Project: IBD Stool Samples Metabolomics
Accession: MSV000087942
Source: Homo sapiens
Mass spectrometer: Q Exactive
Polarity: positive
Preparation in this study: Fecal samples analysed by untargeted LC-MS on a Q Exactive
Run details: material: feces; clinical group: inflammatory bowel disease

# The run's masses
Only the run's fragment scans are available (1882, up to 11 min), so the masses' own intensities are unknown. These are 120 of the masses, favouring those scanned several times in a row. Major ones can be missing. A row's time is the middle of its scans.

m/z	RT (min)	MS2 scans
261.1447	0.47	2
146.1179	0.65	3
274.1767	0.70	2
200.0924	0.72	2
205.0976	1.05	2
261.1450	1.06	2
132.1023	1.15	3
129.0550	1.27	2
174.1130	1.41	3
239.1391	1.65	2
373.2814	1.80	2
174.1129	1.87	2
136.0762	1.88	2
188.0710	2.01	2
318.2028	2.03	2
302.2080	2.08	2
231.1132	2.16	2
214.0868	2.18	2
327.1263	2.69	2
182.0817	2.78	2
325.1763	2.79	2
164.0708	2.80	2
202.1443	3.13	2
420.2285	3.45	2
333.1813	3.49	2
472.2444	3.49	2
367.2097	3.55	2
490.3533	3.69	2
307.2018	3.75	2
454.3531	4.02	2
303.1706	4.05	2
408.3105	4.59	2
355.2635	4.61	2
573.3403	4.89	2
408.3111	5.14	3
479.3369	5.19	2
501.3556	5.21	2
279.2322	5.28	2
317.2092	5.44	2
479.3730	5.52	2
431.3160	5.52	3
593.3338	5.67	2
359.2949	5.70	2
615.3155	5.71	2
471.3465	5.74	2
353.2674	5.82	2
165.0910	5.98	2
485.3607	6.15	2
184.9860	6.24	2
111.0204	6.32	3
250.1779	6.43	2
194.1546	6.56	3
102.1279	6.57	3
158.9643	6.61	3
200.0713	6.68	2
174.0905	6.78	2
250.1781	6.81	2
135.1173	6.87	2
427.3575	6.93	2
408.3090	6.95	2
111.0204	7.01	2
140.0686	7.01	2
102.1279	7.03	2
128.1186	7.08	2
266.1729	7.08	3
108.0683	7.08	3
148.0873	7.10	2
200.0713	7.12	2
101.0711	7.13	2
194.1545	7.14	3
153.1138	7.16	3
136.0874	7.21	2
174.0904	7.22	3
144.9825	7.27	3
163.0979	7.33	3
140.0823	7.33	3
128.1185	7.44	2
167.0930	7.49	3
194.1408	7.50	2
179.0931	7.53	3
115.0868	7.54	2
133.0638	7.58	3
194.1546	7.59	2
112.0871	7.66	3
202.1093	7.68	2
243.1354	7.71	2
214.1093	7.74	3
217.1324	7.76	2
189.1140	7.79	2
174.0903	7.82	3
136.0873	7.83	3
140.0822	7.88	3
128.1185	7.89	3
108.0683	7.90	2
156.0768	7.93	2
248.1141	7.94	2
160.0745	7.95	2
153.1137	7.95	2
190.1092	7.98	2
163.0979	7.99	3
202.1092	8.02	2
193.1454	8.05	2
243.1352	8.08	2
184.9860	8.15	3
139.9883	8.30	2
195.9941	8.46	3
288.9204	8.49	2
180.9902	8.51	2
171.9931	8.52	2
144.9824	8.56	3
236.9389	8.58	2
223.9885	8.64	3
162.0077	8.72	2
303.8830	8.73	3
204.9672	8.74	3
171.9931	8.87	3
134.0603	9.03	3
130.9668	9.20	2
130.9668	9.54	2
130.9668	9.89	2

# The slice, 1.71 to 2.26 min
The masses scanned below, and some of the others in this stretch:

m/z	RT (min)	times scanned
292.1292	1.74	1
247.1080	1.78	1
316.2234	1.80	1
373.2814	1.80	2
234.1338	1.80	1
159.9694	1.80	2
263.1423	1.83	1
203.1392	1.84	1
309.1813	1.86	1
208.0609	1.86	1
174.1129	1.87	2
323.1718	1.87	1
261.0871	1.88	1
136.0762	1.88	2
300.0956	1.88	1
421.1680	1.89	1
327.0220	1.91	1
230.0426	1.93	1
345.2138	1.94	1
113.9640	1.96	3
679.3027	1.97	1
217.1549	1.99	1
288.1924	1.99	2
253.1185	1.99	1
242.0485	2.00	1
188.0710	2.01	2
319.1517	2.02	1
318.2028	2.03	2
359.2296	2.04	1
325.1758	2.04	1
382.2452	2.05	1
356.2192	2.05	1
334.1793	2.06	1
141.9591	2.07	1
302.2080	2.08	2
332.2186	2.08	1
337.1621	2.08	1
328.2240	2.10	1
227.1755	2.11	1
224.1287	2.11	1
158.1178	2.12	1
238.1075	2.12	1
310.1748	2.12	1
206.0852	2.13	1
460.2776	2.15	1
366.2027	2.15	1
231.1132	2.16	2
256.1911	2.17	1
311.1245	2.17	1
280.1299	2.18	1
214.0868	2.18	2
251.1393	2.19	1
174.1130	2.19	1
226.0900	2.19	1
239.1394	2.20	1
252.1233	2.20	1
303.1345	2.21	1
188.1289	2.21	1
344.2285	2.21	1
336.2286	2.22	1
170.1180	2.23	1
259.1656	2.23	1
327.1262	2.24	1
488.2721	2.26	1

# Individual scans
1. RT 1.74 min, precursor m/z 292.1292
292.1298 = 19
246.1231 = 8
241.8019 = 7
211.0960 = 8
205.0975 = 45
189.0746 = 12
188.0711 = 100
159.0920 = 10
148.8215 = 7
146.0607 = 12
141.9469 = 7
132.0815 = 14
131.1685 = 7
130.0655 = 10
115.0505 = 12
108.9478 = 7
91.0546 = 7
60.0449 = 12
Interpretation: [M+H]+ of C14H17N3O4; probably NC(CO)C(=O)NC(Cc1c[nH]c2ccccc12)C(=O)O or a near isomer. Estimated probability 0.70. Likely class: Carboxylic acids and derivatives.
Annotated peaks: 60.0449 C2H6NO+; 91.0546 C7H7+; 115.0505 C4H7N2O2+; 130.0655 C9H8N+; 132.0815 C9H10N+; 146.0607 C9H8NO+; 159.0920 C10H11N2+; 188.0711 C11H10NO2+; 205.0975 C11H13N2O2+ loss of C3H5NO2; 292.1298 C14H18N3O4+ (precursor)

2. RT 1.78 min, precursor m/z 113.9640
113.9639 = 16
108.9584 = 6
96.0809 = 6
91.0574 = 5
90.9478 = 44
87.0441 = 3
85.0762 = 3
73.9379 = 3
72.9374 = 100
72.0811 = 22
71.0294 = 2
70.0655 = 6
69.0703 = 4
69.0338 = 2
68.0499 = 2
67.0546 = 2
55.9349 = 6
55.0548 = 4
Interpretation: Reads as iron adduct ion (FeC2H4NO+). Estimated probability 0.97.

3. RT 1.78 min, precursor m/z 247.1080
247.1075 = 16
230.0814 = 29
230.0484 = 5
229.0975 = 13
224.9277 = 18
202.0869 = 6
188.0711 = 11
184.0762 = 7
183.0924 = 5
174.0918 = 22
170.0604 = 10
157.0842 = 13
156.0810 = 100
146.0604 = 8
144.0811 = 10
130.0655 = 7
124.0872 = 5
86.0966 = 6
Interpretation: Likely formula C13H14N2O3 ([M+H]+, ion C13H15N2O3+). Estimated probability 0.94.
Annotated peaks: 130.0655 C9H8N+; 144.0811 C10H10N+; 146.0604 C9H8NO+; 156.0810 C11H10N+ loss of C2H5NO3; 170.0604 C11H8NO+ loss of C2H7NO2; 174.0918 C11H12NO+ loss of C2H3NO2; 183.0924 C12H11N2+ loss of CH2O2 + H2O; 184.0762 C12H10NO+ loss of CH5NO2; 188.0711 C11H10NO2+ loss of C2H5NO; 202.0869 C12H12NO2+ loss of CH3NO; 229.0975 C13H13N2O2+ loss of H2O; 230.0814 C13H12NO3+ loss of NH3; 247.1075 C13H15N2O3+ (precursor)
Candidates for C13H14N2O3 [M+H]+, with the chance of each: O=C(O)C1Cc2c([nH]c3ccccc23)C(CO)N1, p=0.43; 2-amino-5-(1H-indol-3-yl)-4-oxopentanoic acid, NC(CC(=O)Cc1c[nH]c2ccccc12)C(=O)O, p=0.04; none of these, p=0.53

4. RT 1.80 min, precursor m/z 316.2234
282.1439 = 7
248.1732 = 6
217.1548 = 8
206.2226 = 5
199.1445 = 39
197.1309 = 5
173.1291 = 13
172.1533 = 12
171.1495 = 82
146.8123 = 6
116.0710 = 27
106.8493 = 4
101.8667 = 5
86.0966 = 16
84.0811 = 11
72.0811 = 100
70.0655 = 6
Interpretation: [M+H]+ of C15H29N3O4; probably CC(C)C(N)C(=O)NC(C(=O)NC(C(=O)O)C(C)C)C(C)C or a near isomer. Estimated probability 0.70. Likely class: Polypeptides.
Annotated peaks: 70.0655 C4H8N+; 72.0811 C4H10N+; 84.0811 C5H10N+; 86.0966 C5H12N+; 116.0710 C5H10NO2+; 171.1495 C9H19N2O+; 173.1291 C8H17N2O2+; 199.1445 C10H19N2O2+; 217.1548 C10H21N2O3+ loss of C5H9NO

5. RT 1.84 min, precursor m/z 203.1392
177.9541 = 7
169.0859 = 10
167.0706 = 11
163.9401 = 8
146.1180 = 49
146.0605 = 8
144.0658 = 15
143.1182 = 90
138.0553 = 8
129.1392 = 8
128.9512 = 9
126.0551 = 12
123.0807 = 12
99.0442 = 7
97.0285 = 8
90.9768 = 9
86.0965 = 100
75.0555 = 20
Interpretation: Likely formula C9H18N2O3 ([M+H]+, ion C9H19N2O3+). Estimated probability 0.95. Likely class: Carboxylic acids and derivatives.
Annotated peaks: 75.0555 C2H7N2O+; 86.0965 C5H12N+; 97.0285 C5H5O2+; 99.0442 C5H7O2+; 123.0807 C8H11O+; 126.0551 C6H8NO2+; 129.1392 C7H17N2+ loss of C2H2O3; 143.1182 C7H15N2O+ loss of C2H4O2; 144.0658 C6H10NO3+ loss of C3H9N; 146.1180 C7H16NO2+ loss of C2H3NO
Candidates for C9H18N2O3 [M+H]+, with the chance of each: methyl (2S,3S)-2-[(2-aminoacetyl)amino]-3-methylpentanoate, CCC(C)C(NC(=O)CN)C(=O)OC, p=0.31; methyl (2S)-2-[(2-aminoacetyl)amino]-4-methylpentanoate, COC(=O)C(CC(C)C)NC(=O)CN, p=0.06; none of these, p=0.63

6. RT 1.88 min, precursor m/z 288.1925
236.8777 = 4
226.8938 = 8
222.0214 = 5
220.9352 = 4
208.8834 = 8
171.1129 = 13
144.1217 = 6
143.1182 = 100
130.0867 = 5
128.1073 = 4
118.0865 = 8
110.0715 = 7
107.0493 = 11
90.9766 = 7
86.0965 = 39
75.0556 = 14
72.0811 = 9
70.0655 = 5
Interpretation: Likely formula C13H25N3O4 ([M+H]+, ion C13H26N3O4+). Estimated probability 0.95.
Annotated peaks: 70.0655 C4H8N+; 72.0811 C4H10N+; 75.0556 C2H7N2O+; 86.0965 C5H12N+; 107.0493 C7H7O+; 110.0715 C5H8N3+; 118.0865 C5H12NO2+; 130.0867 C6H12NO2+; 143.1182 C7H15N2O+; 171.1129 C8H15N2O2+
Candidates for C13H25N3O4 [M+H]+, with the chance of each: Gly-Ile-Val, CCC(C)C(NC(=O)CN)C(=O)NC(C(=O)O)C(C)C, p=0.21; Gly-Leu-Val, CC(C)CC(NC(=O)CN)C(=O)NC(C(=O)O)C(C)C, p=0.10; none of these, p=0.69

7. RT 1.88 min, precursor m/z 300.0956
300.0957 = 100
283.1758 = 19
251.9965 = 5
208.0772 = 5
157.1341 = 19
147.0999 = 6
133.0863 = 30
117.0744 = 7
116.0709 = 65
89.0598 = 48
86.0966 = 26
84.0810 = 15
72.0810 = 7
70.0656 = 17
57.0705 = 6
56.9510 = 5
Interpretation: Tentative composition C13H15N3NaO4+. Another ion of the same compound would help confirm this. Estimated probability 0.79.
Annotated peaks: 57.0705 C4H9+; 70.0656 C4H8N+; 72.0810 C4H10N+; 84.0810 C5H10N+; 86.0966 C5H12N+; 89.0598 C4H9O2+; 116.0709 C5H10NO2+; 300.0957 C13H15N3NaO4+ (precursor)

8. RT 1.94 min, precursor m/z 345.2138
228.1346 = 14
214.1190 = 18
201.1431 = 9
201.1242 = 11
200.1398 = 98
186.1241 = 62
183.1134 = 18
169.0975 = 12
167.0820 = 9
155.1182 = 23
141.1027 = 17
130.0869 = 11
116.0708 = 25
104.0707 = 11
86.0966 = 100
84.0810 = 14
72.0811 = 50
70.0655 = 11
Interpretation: Likely formula C15H28N4O5 ([M+H]+, ion C15H29N4O5+). Estimated probability 0.95.
Annotated peaks: 70.0655 C4H8N+; 72.0811 C4H10N+; 84.0810 C5H10N+; 86.0966 C5H12N+; 104.0707 C4H10NO2+; 116.0708 C5H10NO2+; 130.0869 C6H12NO2+; 141.1027 C7H13N2O+; 155.1182 C8H15N2O+; 167.0820 C8H11N2O2+; 169.0975 C8H13N2O2+; 183.1134 C9H15N2O2+; 186.1241 C8H16N3O2+; 200.1398 C9H18N3O2+; 201.1242 C9H17N2O3+; 214.1190 C9H16N3O3+; 228.1346 C10H18N3O3+

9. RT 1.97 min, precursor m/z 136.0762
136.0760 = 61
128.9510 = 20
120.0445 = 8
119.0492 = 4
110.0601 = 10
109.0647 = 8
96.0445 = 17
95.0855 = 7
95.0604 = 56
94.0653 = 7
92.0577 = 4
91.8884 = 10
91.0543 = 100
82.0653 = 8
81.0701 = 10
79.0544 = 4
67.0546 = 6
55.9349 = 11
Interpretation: The ion is C8H10NO+. Estimated probability 1.00.
Annotated peaks: 67.0546 C5H7+ loss of C3H3NO; 79.0544 C6H7+ loss of C2H3NO; 81.0701 C6H9+ loss of C2HNO; 82.0653 C5H8N+ loss of C3H2O; 91.0543 C7H7+ loss of CH3NO; 94.0653 C6H8N+ loss of C2H2O; 96.0445 C5H6NO+ loss of C3H4; 109.0647 C7H9O+ loss of HCN; 110.0601 C6H8NO+ loss of C2H2; 119.0492 C8H7O+ loss of NH3; 120.0445 C7H6NO+ loss of CH4; 136.0760 C8H10NO+ (precursor)

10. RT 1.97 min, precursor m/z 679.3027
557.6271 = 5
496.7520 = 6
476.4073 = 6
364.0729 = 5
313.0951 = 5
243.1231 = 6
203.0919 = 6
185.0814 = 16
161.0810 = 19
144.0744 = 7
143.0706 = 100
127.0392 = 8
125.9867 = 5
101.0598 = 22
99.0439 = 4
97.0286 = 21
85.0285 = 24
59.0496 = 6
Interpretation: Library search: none. Candidate ion formulas, none certain: C40H43N2O8+ 0.18. By mass alone: 161.0810 C7H13O4+, 143.0706 C7H11O3+, 127.0392 C6H7O3+, 101.0598 C5H9O2+, 97.0286 C5H5O2+, 85.0285 C4H5O2+, 59.0496 C3H7O+.

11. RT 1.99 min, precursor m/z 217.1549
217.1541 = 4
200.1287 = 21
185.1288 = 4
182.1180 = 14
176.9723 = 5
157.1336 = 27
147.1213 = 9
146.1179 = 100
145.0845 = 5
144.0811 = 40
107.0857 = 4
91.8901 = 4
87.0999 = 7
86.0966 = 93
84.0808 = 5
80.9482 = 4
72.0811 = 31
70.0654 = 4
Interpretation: Likely formula C10H20N2O3 ([M+H]+, ion C10H21N2O3+). Estimated probability 0.98. Likely class: Carboxylic acids and derivatives.
Annotated peaks: 72.0811 C4H10N+; 84.0808 C5H10N+; 86.0966 C5H12N+; 146.1179 C7H16NO2+ loss of C3H5NO; 157.1336 C8H17N2O+ loss of C2H4O2; 182.1180 C10H16NO2+ loss of H2O + NH3; 185.1288 C9H17N2O2+ loss of CH4O; 200.1287 C10H18NO3+ loss of NH3; 217.1541 C10H21N2O3+ (precursor)
Candidates for C10H20N2O3 [M+H]+, with the chance of each: COC(=O)C(CC(C)C)NC(=O)C(C)N (in silico), p=0.07; CCC(C)C(NC(=O)C(C)N)C(=O)OC (in silico), p=0.03; none of these, p=0.90

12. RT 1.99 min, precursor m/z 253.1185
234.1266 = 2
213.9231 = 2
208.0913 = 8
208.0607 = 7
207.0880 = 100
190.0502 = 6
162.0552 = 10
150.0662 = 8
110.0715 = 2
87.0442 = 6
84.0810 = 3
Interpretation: The ion is C12H17N2O4+. This scan alone may not settle the call.

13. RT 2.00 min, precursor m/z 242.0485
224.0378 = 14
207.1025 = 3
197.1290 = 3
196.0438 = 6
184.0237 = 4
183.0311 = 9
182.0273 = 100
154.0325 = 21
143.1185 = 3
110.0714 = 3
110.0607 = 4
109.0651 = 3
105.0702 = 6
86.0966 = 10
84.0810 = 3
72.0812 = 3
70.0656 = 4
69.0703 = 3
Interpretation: Likely formula C10H11NO4S ([M+H]+, ion C10H12NO4S+). Estimated probability 0.86.
Annotated peaks: 105.0702 C8H9+; 154.0325 C7H8NOS+ loss of C3H4O3; 182.0273 C8H8NO2S+ loss of C2H4O2; 196.0438 C9H10NO2S+ loss of CH2O2; 224.0378 C10H10NO3S+ loss of H2O
Candidates for C10H11NO4S [M+H]+, with the chance of each: 2-(5-acetamido-2-hydroxyphenyl)sulfanylacetic acid, CC(=O)Nc1ccc(O)c(SCC(=O)O)c1, p=0.50; none of these, p=0.50

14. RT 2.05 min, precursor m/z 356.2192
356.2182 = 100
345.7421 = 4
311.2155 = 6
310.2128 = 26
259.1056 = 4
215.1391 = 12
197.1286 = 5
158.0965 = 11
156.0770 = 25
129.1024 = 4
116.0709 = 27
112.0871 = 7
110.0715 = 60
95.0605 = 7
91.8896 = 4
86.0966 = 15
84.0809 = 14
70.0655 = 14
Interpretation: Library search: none. Candidate ion formulas, none certain: C17H30N3O5+ 0.36. By mass alone: 158.0965 C11H12N+, 156.0770 C6H10N3O2+, 129.1024 C6H13N2O+, 116.0709 C5H10NO2+, 112.0871 C5H10N3+, 110.0715 C5H8N3+, 95.0605 C5H7N2+, 86.0966 C5H12N+, 84.0809 C5H10N+, 70.0655 C4H8N+. Possible markers: 110.0715 (histidine immonium), 86.0966 (leucine or isoleucine immonium), 84.0809 (lysine or pipecolate immonium).

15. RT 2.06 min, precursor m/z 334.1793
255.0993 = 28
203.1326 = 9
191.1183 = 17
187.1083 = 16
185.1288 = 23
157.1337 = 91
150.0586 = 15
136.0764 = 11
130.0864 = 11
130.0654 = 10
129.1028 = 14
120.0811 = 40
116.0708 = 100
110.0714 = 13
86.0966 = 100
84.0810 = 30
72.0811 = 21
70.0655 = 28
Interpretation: Likely formula C14H27N3O4S ([M+H]+, ion C14H28N3O4S+). This scan alone may not settle the call. Estimated probability 0.89.
Annotated peaks: 70.0655 C4H8N+; 72.0811 C4H10N+; 84.0810 C5H10N+; 86.0966 C5H12N+; 110.0714 C5H8N3+; 116.0708 C5H10NO2+; 120.0811 C8H10N+; 129.1028 C6H13N2O+; 130.0654 C9H8N+; 130.0864 C6H12NO2+; 136.0764 C8H10NO+; 150.0586 C5H12NO2S+; 157.1337 C8H17N2O+; 185.1288 C9H17N2O2+; 187.1083 C8H15N2O3+; 191.1183 C11H15N2O+
Candidates for C14H27N3O4S [M+H]+, with the chance of each: Ala-Ile-Met, CCC(C)C(NC(=O)C(C)N)C(=O)NC(CCSC)C(=O)O, p=0.26; Ala-Leu-Met, CSCCC(NC(=O)C(CC(C)C)NC(=O)C(C)N)C(=O)O, p=0.07; none of these, p=0.67

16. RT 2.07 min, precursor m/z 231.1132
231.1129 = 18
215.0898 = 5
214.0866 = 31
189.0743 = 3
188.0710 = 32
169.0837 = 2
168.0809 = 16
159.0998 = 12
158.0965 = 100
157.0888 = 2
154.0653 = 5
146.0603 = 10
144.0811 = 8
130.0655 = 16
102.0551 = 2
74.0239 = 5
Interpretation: [M+H]+ of Tetrahydroharman-3-carboxylic acid (C13H14N2O2); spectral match. CC1NC(C(=O)O)Cc2c1[nH]c1ccccc21.
Annotated peaks: 74.0239 C2H4NO2+; 102.0551 C4H8NO2+; 130.0655 C9H8N+ indolylmethyl (quinolinium); 144.0811 C10H10N+ loss of C3H5NO2; 146.0603 C9H8NO+ loss of C4H7NO; 154.0653 C11H8N+ loss of C2H7NO2; 158.0965 C11H12N+ loss of C2H3NO2; 168.0809 C12H10N+ loss of CH5NO2; 188.0710 C11H10NO2+ loss of C2H5N; 214.0866 C13H12NO2+ loss of NH3; 231.1129 C13H15N2O2+ (precursor)

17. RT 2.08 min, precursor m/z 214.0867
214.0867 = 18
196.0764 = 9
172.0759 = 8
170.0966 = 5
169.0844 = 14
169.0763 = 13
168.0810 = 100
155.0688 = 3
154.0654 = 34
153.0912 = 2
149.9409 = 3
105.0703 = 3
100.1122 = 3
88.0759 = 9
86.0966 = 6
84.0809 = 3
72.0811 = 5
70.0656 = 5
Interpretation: Appears at about the same time as scan 16, and the two masses fit one molecule, C13H14N2O2, as [M+H]+ there and [M+H-NH3]+ here. So this ion is probably C13H12NO2+.
Annotated peaks: 154.0654 C11H8N+ loss of C2H4O2; 168.0810 C12H10N+ loss of CH2O2; 170.0966 C12H12N+ loss of CO2; 172.0759 C11H10NO+ loss of C2H2O; 196.0764 C13H10NO+ loss of H2O; 214.0867 C13H12NO2+ (precursor)

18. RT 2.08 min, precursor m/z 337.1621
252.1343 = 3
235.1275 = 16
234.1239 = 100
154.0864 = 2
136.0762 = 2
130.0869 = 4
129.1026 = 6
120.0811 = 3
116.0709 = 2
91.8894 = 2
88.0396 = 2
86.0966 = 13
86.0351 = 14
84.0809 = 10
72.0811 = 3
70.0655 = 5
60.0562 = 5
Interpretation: Reads as metal adduct ion. Estimated probability 0.54.

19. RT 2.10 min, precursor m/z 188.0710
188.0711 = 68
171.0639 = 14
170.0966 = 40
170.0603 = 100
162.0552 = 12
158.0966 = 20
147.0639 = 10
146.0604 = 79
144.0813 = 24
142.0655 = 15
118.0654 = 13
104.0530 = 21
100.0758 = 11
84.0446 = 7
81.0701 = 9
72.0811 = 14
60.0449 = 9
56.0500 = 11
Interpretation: The ion is C11H10NO2+. May be an in-source fragment. Estimated probability 0.99.
Annotated peaks: 56.0500 C3H6N+; 84.0446 C4H6NO+; 118.0654 C8H8N+ loss of C3H2O2; 142.0655 C10H8N+ loss of CH2O2; 144.0813 C10H10N+ loss of CO2; 146.0604 C9H8NO+ loss of C2H2O; 162.0552 C9H8NO2+ loss of C2H2; 170.0603 C11H8NO+ loss of H2O; 188.0711 C11H10NO2+ (precursor)

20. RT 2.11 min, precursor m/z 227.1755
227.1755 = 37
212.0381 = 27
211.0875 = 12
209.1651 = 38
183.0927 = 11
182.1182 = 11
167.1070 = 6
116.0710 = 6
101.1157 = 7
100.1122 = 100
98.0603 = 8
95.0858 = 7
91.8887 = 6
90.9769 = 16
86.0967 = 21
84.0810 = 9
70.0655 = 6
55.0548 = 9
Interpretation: The ion is C12H23N2O2+. Estimated probability 0.98.
Annotated peaks: 55.0548 C4H7+; 70.0655 C4H8N+; 84.0810 C5H10N+; 86.0967 C5H12N+; 95.0858 C7H11+; 98.0603 C5H8NO+; 100.1122 C6H14N+; 116.0710 C5H10NO2+; 167.1070 C10H15O2+ loss of C2H8N2; 182.1182 C10H16NO2+ loss of C2H7N; 209.1651 C12H21N2O+ loss of H2O; 227.1755 C12H23N2O2+ (precursor)

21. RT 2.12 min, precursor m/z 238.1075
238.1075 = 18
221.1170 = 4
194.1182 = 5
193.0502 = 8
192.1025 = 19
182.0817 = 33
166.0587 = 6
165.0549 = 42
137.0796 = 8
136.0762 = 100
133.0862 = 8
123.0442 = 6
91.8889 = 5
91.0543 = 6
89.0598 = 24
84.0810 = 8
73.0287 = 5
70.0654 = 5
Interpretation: [M+H]+ of C12H15NO4; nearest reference c1(O)ccc(CC(NC(=O)CC)C(=O)O)cc1, or a close isomer.
Annotated peaks: 89.0598 C4H9O2+; 91.0543 C7H7+; 123.0442 C7H7O2+; 133.0862 C6H13O3+; 136.0762 C8H10NO+; 165.0549 C9H9O3+ loss of C3H7NO; 182.0817 C9H12NO3+ loss of C3H4O; 192.1025 C11H14NO2+ loss of CH2O2; 238.1075 C12H16NO4+ (precursor)

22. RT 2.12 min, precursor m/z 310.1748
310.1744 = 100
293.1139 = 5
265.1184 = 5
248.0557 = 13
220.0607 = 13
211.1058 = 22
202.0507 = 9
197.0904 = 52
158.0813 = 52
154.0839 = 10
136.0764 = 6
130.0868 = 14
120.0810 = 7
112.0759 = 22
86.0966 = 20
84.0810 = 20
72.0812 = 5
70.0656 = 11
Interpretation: Likely formula C13H25N3O4 ([M+Na]+, ion C13H25N3NaO4+). Estimated probability 0.92.
Annotated peaks: 70.0656 C4H8N+; 72.0812 C4H10N+; 84.0810 C5H10N+; 86.0966 C5H12N+; 112.0759 C6H10NO+; 120.0810 C8H10N+; 130.0868 C6H12NO2+; 136.0764 C8H10NO+; 154.0839 C6H13NNaO2+; 158.0813 C7H12NO3+; 197.0904 C7H14N2NaO3+; 211.1058 C8H16N2NaO3+ loss of C5H9NO; 310.1744 C13H25N3NaO4+ (precursor)

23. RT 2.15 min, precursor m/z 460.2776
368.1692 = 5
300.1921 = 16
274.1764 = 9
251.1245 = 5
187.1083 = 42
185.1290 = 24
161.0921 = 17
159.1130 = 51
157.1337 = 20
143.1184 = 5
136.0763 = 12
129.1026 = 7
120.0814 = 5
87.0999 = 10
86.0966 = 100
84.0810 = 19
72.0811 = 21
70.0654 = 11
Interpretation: Likely formula C20H37N5O7 ([M+H]+, ion C20H38N5O7+). Estimated probability 0.94.
Annotated peaks: 70.0654 C4H8N+; 72.0811 C4H10N+; 84.0810 C5H10N+; 86.0966 C5H12N+; 120.0814 C8H10N+; 129.1026 C6H13N2O+; 136.0763 C8H10NO+; 143.1184 C7H15N2O+; 157.1337 C8H17N2O+; 159.1130 C7H15N2O2+; 161.0921 C6H13N2O3+; 185.1290 C9H17N2O2+; 187.1083 C8H15N2O3+; 251.1245 C9H19N2O6+; 274.1764 C12H24N3O4+; 300.1921 C14H26N3O4+
Candidates for C20H37N5O7 [M+H]+, with the chance of each: CCC(C)C(NC(=O)C(NC(=O)C(N)CO)C(C)C)C(=O)NC(C)C(=O)NC(C)C(=O)O (in silico), p=0.11; none of these, p=0.89

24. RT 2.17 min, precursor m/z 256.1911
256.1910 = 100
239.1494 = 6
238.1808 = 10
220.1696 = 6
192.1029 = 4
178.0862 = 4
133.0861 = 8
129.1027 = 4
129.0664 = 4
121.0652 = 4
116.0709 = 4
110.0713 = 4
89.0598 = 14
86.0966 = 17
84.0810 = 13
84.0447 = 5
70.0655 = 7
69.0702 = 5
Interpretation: The ion is C14H26NO3+. Estimated probability 0.99.
Annotated peaks: 69.0702 C5H9+; 70.0655 C4H8N+; 84.0447 C4H6NO+; 84.0810 C5H10N+; 86.0966 C5H12N+; 116.0709 C5H10NO2+; 121.0652 C8H9O+; 220.1696 C14H22NO+ loss of 2 H2O; 238.1808 C14H24NO2+ loss of H2O; 256.1910 C14H26NO3+ (precursor)

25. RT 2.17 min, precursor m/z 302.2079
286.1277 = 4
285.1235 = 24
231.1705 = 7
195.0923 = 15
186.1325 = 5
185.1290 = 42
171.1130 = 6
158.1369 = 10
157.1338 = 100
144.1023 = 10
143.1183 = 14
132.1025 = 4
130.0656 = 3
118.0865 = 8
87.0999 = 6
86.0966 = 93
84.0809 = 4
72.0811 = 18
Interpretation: Likely formula C14H27N3O4 ([M+H]+, ion C14H28N3O4+). Estimated probability 0.98.
Annotated peaks: 72.0811 C4H10N+; 84.0809 C5H10N+; 86.0966 C5H12N+; 118.0865 C5H12NO2+; 143.1183 C7H15N2O+; 144.1023 C7H14NO2+; 157.1338 C8H17N2O+; 171.1130 C8H15N2O2+; 185.1290 C9H17N2O2+; 231.1705 C11H23N2O3+ loss of C3H5NO

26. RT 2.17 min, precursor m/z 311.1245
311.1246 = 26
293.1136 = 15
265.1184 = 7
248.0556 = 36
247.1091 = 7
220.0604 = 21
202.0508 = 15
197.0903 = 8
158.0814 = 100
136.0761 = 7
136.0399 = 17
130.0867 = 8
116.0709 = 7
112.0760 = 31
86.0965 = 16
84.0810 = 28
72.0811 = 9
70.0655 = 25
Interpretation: Likely formula C14H18N2O6 ([M+H]+, ion C14H19N2O6+). Estimated probability 0.95.
Annotated peaks: 70.0655 C4H8N+; 72.0811 C4H10N+; 84.0810 C5H10N+; 86.0965 C5H12N+; 112.0760 C6H10NO+; 116.0709 C5H10NO2+; 130.0867 C6H12NO2+; 136.0399 C7H6NO2+; 136.0761 C8H10NO+; 158.0814 C7H12NO3+; 202.0508 C11H8NO3+; 220.0604 C11H10NO4+ loss of C3H9NO2; 247.1091 C13H15N2O3+ loss of CH2O2 + H2O; 248.0556 C12H10NO5+; 265.1184 C13H17N2O4+ loss of CH2O2; 293.1136 C14H17N2O5+ loss of H2O; 311.1246 C14H19N2O6+ (precursor)

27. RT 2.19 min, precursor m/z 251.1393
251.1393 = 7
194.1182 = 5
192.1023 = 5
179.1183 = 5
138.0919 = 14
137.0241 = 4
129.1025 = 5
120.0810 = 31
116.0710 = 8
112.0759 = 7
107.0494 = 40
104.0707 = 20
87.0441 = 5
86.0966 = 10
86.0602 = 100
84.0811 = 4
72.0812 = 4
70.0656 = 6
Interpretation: Likely formula C13H18N2O3 ([M+H]+, ion C13H19N2O3+). Estimated probability 0.94. Likely class: Carboxylic acids and derivatives.
Annotated peaks: 70.0656 C4H8N+; 86.0602 C4H8NO+; 86.0966 C5H12N+; 87.0441 C4H7O2+; 104.0707 C4H10NO2+; 107.0494 C7H7O+; 112.0759 C6H10NO+; 116.0710 C5H10NO2+; 120.0810 C8H10N+; 129.1025 C6H13N2O+; 138.0919 C8H12NO+; 179.1183 C10H15N2O+ loss of C3H4O2; 192.1023 C11H14NO2+ loss of C2H5NO; 194.1182 C11H16NO2+ loss of C2H3NO; 251.1393 C13H19N2O3+ (precursor)

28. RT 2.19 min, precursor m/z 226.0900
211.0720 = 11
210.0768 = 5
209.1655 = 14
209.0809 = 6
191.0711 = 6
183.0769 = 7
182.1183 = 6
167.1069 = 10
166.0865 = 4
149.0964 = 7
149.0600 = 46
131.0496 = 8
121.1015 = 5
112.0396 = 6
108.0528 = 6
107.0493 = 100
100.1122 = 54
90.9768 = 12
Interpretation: Tentative composition C11H16NO2S+. Estimated probability 0.84.
Annotated peaks: 107.0493 C7H7O+; 112.0396 C5H6NO2+; 121.1015 C9H13+; 131.0496 C9H7O+; 149.0600 C9H9O2+ loss of C2H7NS; 149.0964 C10H13O+ loss of CH3NOS; 166.0865 C9H12NO2+ loss of C2H4S; 167.1069 C10H15O2+ loss of CHNS; 182.1183 C10H16NO2+ loss of CS

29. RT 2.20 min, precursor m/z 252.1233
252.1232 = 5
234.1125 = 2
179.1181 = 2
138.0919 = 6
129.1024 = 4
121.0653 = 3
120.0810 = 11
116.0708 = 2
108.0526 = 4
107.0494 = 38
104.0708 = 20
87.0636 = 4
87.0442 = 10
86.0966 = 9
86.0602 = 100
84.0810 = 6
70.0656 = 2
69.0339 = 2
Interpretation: Likely formula C13H17NO4 ([M+H]+, ion C13H18NO4+). Estimated probability 0.94.
Annotated peaks: 84.0810 C5H10N+; 86.0602 C4H8NO+; 86.0966 C5H12N+; 87.0442 C4H7O2+; 104.0708 C4H10NO2+; 107.0494 C7H7O+; 120.0810 C8H10N+; 138.0919 C8H12NO+; 252.1232 C13H18NO4+ (precursor)
Candidates for C13H17NO4 [M+H]+, with the chance of each: O=C(O)CCCNC(=O)CCc1ccc(O)cc1 (in silico), p=0.21; none of these, p=0.79

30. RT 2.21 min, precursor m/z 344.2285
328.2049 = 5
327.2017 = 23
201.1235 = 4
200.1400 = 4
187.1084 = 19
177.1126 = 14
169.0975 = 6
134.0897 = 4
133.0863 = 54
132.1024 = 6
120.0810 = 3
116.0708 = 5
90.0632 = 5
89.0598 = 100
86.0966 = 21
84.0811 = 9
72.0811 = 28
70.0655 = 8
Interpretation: The ion is C14H34NO8+. Estimated probability 1.00. Likely class: Organooxygen compounds.
Annotated peaks: 89.0598 C4H9O2+; 133.0863 C6H13O3+; 177.1126 C8H17O4+; 327.2017 C14H31O8+ loss of NH3

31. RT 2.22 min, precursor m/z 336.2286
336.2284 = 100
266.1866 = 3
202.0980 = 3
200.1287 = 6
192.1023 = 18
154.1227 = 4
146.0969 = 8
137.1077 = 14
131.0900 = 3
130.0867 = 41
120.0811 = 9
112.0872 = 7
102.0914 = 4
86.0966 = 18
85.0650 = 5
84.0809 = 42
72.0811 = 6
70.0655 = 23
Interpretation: Likely formula C18H29N3O3 ([M+H]+, ion C18H30N3O3+). This scan alone may not settle the call. Estimated probability 0.81.
Annotated peaks: 70.0655 C4H8N+; 72.0811 C4H10N+; 84.0809 C5H10N+; 85.0650 C5H9O+; 86.0966 C5H12N+; 102.0914 C5H12NO+; 112.0872 C5H10N3+; 120.0811 C8H10N+; 130.0867 C6H12NO2+; 137.1077 C8H13N2+; 146.0969 C10H12N+; 154.1227 C9H16NO+; 192.1023 C11H14NO2+; 200.1287 C10H18NO3+; 266.1866 C14H24N3O2+ loss of C4H6O; 336.2284 C18H30N3O3+ (precursor)
Candidates for C18H29N3O3 [M+H]+, with the chance of each: CC(=O)NCCCCNCCCNC(=O)CCc1ccc(O)cc1 (in silico), p=0.16; none of these, p=0.84

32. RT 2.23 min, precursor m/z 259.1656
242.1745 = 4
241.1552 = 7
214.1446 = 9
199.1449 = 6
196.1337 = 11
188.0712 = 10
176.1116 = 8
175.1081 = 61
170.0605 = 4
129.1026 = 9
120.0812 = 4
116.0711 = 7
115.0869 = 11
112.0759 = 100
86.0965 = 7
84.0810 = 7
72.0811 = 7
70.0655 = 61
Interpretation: The ion is C12H23N2O4+. Estimated probability 1.00. Likely class: Carboxylic acids and derivatives.
Annotated peaks: 70.0655 C4H8N+; 72.0811 C4H10N+; 84.0810 C5H10N+; 86.0965 C5H12N+; 112.0759 C6H10NO+; 115.0869 C5H11N2O+; 116.0711 C5H10NO2+; 120.0812 C8H10N+; 129.1026 C6H13N2O+; 175.1081 C7H15N2O3+ loss of C5H8O; 196.1337 C11H18NO2+ loss of CH5NO2; 199.1449 C10H19N2O2+ loss of C2H4O2; 214.1446 C11H20NO3+ loss of CH3NO; 241.1552 C12H21N2O3+ loss of H2O

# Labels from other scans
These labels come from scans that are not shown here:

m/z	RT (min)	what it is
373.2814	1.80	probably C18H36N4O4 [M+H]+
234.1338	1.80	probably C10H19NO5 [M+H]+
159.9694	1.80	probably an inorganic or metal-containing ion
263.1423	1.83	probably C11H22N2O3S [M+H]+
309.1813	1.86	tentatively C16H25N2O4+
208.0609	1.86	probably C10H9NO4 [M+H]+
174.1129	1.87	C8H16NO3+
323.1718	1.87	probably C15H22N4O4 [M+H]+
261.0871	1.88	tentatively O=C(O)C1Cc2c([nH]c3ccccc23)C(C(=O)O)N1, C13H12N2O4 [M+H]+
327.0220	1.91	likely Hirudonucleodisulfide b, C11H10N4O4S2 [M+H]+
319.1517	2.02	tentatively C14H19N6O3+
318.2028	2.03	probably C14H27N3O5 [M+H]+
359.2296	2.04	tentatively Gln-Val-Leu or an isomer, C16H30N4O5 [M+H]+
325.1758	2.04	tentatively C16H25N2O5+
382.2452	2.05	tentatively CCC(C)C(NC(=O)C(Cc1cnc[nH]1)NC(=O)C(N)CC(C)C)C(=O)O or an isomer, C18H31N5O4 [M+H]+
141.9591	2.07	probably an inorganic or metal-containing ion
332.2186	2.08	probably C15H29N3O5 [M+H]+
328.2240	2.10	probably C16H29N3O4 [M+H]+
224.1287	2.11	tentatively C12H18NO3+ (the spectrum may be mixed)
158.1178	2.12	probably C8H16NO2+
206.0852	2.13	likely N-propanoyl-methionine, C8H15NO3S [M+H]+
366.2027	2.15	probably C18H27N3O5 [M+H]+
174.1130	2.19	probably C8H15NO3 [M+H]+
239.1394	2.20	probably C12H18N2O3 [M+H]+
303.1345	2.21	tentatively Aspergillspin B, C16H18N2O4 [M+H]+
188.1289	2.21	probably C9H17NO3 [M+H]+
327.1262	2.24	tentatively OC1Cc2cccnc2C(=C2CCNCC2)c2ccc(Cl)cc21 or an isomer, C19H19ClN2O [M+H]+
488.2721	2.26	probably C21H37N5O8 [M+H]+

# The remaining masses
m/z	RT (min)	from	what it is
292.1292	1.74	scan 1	likely NC(CO)C(=O)NC(Cc1c[nH]c2ccccc12)C(=O)O or an isomer, C14H17N3O4 [M+H]+
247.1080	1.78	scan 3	probably C13H14N2O3 [M+H]+
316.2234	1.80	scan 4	likely CC(C)C(N)C(=O)NC(C(=O)NC(C(=O)O)C(C)C)C(C)C or an isomer, C15H29N3O4 [M+H]+
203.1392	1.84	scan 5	probably C9H18N2O3 [M+H]+
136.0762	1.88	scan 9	C8H10NO+
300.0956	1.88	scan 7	tentatively C13H15N3NaO4+
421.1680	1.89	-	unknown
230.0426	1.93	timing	probably [M+Na]+ of the molecule that gives 208.0609 (C10H9NO4)
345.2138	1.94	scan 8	probably C15H28N4O5 [M+H]+
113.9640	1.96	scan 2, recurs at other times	probably an iron adduct ion (perhaps background, or a peak's tail)
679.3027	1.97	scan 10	unknown
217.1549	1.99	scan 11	probably C10H20N2O3 [M+H]+
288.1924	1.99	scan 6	probably C13H25N3O4 [M+H]+
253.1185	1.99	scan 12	probably C12H17N2O4+
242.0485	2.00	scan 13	probably C10H11NO4S [M+H]+
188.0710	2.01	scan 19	C11H10NO2+
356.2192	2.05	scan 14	unknown
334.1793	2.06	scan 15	probably C14H27N3O4S [M+H]+
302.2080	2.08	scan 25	probably C14H27N3O4 [M+H]+
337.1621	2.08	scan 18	probably a metal adduct ion
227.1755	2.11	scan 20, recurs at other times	C12H23N2O2+ (perhaps background, or a peak's tail)
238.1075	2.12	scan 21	tentatively CCC(=O)NC(Cc1ccc(O)cc1)C(=O)O or an isomer, C12H15NO4 [M+H]+
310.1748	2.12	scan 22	probably C13H25N3O4 [M+Na]+
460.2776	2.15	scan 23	probably C20H37N5O7 [M+H]+
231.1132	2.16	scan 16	putatively Tetrahydroharman-3-carboxylic acid, C13H14N2O2 [M+H]+
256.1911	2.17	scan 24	C14H26NO3+
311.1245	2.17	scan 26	probably C14H18N2O6 [M+H]+
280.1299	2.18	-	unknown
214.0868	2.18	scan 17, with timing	probably [M+H-NH3]+ of the molecule that gives 231.1132 (putatively Tetrahydroharman-3-carboxylic acid)
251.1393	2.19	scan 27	probably C13H18N2O3 [M+H]+
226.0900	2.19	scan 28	tentatively C11H16NO2S+
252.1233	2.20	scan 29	probably C13H17NO4 [M+H]+
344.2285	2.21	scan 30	C14H34NO8+
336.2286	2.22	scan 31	probably C18H29N3O3 [M+H]+
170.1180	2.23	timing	probably [M+H-H2O]+ of the molecule that gives 188.1289 (C9H17NO3)
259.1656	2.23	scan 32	C12H23N2O4+

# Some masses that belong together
- At 1.86 min, 2 masses probably come from one molecule, C10H9NO4: 208.0609 [M+H]+ and 230.0426 [M+Na]+.
- At 2.16 min, 2 masses probably come from one molecule, putatively Tetrahydroharman-3-carboxylic acid (C13H14N2O2): 231.1132 [M+H]+ and 214.0868 [M+H-NH3]+.
- At 2.21 min, 2 masses probably come from one molecule, C9H17NO3: 188.1289 [M+H]+ and 170.1180 [M+H-H2O]+.